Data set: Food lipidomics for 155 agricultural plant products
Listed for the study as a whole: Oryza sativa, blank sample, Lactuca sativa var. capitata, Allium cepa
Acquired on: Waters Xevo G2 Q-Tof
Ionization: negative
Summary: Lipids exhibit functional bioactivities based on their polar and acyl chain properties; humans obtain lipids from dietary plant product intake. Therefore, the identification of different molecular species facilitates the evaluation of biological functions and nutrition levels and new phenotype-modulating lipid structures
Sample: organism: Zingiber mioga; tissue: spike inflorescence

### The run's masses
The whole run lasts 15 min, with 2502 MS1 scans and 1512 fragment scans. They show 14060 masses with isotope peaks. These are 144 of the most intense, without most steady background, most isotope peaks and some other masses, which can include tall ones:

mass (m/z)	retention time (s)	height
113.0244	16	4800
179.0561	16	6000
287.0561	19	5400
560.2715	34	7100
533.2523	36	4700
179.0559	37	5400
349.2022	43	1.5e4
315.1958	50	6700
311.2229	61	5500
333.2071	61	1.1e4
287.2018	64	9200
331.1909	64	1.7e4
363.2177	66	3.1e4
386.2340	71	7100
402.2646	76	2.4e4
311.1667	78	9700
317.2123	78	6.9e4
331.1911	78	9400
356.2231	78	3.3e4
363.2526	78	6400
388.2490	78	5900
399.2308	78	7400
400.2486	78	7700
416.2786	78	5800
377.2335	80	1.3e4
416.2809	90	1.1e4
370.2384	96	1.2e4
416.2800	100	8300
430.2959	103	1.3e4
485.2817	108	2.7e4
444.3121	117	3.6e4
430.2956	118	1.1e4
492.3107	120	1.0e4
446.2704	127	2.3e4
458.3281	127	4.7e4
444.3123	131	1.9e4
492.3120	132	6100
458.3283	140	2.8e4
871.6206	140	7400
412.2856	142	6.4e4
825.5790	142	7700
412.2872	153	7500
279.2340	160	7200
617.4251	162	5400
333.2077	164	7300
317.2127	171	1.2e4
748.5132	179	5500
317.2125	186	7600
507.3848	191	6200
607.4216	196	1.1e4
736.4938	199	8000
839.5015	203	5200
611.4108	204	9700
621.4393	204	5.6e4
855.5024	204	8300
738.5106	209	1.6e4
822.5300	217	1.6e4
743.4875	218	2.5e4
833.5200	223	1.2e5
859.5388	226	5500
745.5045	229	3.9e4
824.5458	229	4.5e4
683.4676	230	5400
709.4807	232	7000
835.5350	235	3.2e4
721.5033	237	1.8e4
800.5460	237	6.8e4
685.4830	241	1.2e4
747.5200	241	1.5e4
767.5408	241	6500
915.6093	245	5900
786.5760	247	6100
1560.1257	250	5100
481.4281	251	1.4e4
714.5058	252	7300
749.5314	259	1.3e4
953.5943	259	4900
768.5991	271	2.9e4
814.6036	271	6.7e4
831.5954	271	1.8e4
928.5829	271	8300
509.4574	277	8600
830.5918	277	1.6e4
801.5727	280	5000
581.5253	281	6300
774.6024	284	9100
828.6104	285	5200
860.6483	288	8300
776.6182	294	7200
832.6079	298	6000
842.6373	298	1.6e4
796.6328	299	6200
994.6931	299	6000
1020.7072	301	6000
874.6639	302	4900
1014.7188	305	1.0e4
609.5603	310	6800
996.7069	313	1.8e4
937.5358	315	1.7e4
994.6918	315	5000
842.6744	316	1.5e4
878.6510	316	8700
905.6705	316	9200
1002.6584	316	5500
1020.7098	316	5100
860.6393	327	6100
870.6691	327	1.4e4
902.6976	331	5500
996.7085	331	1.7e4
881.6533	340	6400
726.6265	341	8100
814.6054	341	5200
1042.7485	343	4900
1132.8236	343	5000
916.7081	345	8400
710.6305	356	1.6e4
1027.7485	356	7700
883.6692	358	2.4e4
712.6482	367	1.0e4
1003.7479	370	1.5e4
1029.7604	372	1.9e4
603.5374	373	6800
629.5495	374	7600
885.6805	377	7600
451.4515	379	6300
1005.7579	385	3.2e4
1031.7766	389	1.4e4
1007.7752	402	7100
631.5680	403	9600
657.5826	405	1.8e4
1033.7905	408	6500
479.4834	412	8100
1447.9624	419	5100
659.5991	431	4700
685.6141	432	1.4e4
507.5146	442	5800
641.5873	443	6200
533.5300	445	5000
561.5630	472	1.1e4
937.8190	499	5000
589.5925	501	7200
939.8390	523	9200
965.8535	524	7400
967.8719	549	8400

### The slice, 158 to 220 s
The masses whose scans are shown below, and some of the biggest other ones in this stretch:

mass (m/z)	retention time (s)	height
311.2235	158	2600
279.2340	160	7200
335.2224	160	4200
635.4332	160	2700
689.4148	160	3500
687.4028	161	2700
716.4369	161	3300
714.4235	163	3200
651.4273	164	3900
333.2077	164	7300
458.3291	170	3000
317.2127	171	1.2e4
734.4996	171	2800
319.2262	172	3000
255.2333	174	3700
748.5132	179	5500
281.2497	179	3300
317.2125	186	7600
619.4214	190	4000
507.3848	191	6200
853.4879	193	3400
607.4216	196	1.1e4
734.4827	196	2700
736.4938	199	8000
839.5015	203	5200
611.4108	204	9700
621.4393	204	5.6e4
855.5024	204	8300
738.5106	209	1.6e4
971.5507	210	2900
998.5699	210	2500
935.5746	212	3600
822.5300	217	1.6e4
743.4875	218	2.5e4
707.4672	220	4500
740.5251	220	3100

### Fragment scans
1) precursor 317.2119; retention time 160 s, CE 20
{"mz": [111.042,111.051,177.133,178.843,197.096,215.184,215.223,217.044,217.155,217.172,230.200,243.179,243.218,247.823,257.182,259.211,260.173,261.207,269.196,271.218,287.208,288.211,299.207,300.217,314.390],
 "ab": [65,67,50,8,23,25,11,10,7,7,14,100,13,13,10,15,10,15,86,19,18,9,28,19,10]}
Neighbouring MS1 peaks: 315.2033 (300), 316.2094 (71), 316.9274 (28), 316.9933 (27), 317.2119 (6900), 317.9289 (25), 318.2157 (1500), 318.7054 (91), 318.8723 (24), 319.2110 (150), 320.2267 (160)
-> Tentative composition C20H29O3-. Some main peaks are unassigned, so the spectrum may be mixed.

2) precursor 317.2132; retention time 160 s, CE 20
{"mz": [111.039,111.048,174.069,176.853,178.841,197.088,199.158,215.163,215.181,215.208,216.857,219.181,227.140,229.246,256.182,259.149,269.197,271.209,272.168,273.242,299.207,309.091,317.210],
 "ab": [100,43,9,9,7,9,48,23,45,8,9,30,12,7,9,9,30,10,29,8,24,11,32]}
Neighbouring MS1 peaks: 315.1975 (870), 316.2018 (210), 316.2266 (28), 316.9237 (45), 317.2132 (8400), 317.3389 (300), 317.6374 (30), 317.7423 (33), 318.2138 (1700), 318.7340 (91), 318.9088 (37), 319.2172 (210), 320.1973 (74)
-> Tentative composition C20H29O3-. Some main peaks are unassigned, so the spectrum may be mixed.

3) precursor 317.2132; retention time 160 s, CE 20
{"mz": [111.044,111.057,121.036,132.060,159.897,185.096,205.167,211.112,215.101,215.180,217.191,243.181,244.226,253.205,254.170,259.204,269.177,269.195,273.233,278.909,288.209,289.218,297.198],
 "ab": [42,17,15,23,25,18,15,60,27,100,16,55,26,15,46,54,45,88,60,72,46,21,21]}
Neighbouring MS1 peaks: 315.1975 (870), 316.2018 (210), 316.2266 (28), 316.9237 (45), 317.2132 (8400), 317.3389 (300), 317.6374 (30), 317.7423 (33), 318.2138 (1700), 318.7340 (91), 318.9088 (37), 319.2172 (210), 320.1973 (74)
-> Tentative composition C20H29O3-. Some main peaks are unassigned, so the spectrum may be mixed.

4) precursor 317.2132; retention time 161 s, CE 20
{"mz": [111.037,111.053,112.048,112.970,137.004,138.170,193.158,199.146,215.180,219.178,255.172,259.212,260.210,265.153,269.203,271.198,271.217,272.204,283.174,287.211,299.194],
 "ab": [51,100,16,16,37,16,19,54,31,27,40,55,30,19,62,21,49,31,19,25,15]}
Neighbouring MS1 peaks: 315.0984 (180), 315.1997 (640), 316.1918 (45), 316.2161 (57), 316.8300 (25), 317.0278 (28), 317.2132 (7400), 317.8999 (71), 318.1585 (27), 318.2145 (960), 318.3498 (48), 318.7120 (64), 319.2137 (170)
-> Tentative composition C20H29O3-. A better scan would help confirm this. Some main peaks are unassigned, so the spectrum may be mixed.

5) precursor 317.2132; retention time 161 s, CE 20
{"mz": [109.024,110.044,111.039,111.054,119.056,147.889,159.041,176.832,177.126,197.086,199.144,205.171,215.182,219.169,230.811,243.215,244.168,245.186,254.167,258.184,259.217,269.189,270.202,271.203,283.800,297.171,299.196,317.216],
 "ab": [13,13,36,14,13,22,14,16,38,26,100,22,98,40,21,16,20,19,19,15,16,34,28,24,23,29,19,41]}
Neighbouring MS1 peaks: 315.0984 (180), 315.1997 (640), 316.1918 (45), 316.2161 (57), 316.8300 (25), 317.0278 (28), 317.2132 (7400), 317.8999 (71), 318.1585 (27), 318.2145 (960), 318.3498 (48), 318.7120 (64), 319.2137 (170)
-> Tentative composition C20H29O3-. A better scan would help confirm this. Some main peaks are unassigned, so the spectrum may be mixed.

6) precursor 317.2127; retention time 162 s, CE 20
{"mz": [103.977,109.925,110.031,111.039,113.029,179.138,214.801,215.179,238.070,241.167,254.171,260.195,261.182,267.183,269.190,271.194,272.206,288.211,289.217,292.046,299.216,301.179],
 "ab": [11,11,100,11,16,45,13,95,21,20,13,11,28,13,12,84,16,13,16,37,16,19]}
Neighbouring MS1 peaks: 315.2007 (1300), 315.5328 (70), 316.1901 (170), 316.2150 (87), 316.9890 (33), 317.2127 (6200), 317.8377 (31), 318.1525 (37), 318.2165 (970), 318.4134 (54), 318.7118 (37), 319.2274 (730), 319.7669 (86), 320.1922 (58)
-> Tentative composition C20H29O3-. Some main peaks are unassigned, so the spectrum may be mixed.

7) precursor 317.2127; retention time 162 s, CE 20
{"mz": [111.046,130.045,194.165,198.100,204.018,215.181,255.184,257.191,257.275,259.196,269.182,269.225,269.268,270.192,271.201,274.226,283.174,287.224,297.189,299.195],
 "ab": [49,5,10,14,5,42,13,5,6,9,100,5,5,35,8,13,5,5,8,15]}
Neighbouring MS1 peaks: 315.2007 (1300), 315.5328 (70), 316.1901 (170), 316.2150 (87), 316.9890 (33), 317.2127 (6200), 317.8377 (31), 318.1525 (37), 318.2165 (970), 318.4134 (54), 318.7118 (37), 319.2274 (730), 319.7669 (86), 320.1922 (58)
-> Tentative composition C20H29O3-. Some main peaks are unassigned, so the spectrum may be mixed.

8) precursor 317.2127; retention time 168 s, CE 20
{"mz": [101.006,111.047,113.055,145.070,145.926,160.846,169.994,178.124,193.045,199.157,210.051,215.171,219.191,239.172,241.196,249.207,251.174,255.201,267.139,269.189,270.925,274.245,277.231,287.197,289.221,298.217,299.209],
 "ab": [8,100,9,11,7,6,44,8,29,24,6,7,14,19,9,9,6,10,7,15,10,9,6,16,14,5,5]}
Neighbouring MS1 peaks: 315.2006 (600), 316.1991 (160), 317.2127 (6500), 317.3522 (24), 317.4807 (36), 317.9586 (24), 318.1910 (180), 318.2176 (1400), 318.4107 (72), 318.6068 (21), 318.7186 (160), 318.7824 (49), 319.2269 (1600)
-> Composition C20H29O3-; not identified further. Some main peaks are unassigned, so the spectrum may be mixed.

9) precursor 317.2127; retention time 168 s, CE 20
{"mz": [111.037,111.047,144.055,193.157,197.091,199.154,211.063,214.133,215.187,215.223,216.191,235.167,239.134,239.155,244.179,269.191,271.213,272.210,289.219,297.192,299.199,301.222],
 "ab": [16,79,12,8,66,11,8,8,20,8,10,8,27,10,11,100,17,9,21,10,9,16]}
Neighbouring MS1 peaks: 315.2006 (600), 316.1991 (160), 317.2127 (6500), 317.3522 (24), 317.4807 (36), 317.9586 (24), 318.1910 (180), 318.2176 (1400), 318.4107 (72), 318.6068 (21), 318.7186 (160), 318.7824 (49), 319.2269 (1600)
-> Composition C20H29O3-; not identified further. Some main peaks are unassigned, so the spectrum may be mixed.

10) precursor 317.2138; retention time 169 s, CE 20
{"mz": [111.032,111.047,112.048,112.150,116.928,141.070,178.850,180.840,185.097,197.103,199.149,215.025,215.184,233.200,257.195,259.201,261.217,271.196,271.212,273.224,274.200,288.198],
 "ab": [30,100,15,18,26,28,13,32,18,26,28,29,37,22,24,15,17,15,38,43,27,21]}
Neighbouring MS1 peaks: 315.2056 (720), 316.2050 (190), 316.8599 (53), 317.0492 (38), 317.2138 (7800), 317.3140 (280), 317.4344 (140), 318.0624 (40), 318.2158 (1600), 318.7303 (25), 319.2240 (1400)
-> Composition C20H29O3-; not identified further. A better scan would help confirm this. Some main peaks are unassigned, so the spectrum may be mixed.

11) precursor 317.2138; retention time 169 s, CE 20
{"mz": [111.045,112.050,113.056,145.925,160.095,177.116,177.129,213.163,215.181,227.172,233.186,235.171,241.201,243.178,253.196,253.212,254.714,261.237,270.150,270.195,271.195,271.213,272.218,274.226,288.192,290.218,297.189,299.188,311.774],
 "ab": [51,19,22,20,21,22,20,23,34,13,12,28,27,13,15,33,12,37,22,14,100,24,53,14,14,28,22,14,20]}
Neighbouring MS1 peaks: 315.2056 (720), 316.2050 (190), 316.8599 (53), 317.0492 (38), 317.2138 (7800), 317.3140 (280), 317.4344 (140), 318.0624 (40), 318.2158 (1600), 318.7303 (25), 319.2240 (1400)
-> Composition C20H29O3-; not identified further. A better scan would help confirm this. Some main peaks are unassigned, so the spectrum may be mixed.

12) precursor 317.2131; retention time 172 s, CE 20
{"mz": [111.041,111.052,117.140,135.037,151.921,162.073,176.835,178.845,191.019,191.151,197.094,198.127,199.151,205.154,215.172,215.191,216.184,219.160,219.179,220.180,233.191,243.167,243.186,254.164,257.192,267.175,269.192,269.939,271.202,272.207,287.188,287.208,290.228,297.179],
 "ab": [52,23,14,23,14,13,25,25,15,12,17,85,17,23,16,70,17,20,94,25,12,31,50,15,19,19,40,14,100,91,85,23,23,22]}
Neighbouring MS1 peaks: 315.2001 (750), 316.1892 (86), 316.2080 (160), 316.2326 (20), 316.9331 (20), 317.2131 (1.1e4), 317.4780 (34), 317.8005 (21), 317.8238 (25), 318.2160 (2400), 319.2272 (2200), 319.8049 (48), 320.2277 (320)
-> Tentative composition C20H29O3-. Some main peaks are unassigned, so the spectrum may be mixed.

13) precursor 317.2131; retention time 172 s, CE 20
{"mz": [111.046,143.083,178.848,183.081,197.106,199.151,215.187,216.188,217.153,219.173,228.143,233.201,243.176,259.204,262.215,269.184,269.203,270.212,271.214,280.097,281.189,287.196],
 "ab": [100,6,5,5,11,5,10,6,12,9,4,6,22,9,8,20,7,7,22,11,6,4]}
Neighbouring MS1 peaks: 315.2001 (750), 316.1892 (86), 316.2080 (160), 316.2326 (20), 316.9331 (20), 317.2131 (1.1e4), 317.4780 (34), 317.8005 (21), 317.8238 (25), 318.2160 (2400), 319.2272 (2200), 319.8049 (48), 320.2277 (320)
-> Composition C20H29O3-; not identified further. Class: Prenol lipids.
Annotated peaks:
  281.189: C20H25O- (2 H2O lost)
  243.176: C17H23O- (C3H6O2 lost)
  111.046: C6H7O2-

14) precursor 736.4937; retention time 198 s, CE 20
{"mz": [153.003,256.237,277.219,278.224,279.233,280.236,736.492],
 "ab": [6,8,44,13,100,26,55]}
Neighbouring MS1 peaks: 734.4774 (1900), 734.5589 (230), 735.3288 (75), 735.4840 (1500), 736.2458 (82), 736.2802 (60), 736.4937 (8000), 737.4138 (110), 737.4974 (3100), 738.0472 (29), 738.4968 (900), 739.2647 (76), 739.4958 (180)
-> Ion C41H71NO8P-, likely [M-H]- of C41H72NO8P; structure open. Class: Glycerophospholipids.
Annotated peaks:
  736.492: C41H71NO8P- precursor
  279.233: C18H31O2-
  277.219: C18H29O2-

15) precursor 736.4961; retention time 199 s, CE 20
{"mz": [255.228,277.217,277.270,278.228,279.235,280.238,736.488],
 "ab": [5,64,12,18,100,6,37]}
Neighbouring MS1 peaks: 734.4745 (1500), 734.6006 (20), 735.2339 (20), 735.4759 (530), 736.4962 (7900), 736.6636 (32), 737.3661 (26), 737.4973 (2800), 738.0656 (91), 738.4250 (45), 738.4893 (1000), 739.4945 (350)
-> Ion C41H71NO8P-, likely [M-H]- of C41H72NO8P; structure open. Class: Glycerophospholipids.
Annotated peaks:
  736.488: C41H71NO8P- precursor
  279.235: C18H31O2-
  277.217: C18H29O2-

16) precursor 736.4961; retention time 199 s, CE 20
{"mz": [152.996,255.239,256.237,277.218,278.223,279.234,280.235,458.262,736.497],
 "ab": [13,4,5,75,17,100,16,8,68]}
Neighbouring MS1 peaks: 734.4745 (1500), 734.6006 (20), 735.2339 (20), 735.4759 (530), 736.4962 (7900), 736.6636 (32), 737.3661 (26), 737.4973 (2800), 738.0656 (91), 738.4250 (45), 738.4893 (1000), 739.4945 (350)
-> Ion C41H71NO8P-, likely [M-H]- of C41H72NO8P; structure open. Class: Glycerophospholipids.
Annotated peaks:
  736.497: C41H71NO8P- precursor
  279.234: C18H31O2-
  277.218: C18H29O2-
  152.996: C3H6O5P-

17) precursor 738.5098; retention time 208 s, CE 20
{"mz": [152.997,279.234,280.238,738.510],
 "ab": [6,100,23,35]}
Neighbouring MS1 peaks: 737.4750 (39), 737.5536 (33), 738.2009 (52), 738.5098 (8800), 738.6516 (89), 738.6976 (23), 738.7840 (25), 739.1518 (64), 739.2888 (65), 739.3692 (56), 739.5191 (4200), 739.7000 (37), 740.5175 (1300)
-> Ion C41H73NO8P-, likely [M-H]- of C41H74NO8P; structure open. Class: Glycerophospholipids.
Annotated peaks:
  738.510: C41H73NO8P- precursor
  279.234: C18H31O2-
  152.997: C3H6O5P-

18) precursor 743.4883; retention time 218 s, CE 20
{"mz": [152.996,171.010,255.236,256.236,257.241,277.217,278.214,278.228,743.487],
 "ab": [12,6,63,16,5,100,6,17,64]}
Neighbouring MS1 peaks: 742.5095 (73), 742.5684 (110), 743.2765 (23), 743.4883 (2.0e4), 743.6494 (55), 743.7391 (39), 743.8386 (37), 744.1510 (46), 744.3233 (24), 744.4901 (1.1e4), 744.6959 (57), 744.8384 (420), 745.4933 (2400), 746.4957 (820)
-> Ion C40H72O10P-, likely [M-H]- of C40H73O10P; structure open. Class: Glycerophospholipids.
Annotated peaks:
  743.487: C40H72O10P- precursor
  277.217: C18H29O2-
  152.996: C3H6O5P-

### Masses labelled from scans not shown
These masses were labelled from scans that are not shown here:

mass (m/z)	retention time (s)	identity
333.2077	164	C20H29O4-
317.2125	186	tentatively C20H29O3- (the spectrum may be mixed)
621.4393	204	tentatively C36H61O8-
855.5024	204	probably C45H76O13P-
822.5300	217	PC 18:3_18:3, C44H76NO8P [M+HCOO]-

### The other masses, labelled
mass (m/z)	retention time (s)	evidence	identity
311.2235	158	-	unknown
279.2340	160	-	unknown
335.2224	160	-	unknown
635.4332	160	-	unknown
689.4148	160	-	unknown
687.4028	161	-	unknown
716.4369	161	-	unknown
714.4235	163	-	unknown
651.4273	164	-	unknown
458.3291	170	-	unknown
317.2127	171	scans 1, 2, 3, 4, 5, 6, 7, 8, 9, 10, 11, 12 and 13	tentatively C20H29O3- (the spectrum may be mixed)
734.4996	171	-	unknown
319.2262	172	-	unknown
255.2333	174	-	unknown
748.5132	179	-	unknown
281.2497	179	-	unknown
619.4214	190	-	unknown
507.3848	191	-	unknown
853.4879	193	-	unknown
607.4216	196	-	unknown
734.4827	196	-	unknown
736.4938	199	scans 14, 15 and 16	probably C41H72NO8P [M-H]-
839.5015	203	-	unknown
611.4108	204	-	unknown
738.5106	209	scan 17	probably C41H74NO8P [M-H]-
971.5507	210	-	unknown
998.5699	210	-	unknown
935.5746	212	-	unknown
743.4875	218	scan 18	probably C40H73O10P [M-H]-
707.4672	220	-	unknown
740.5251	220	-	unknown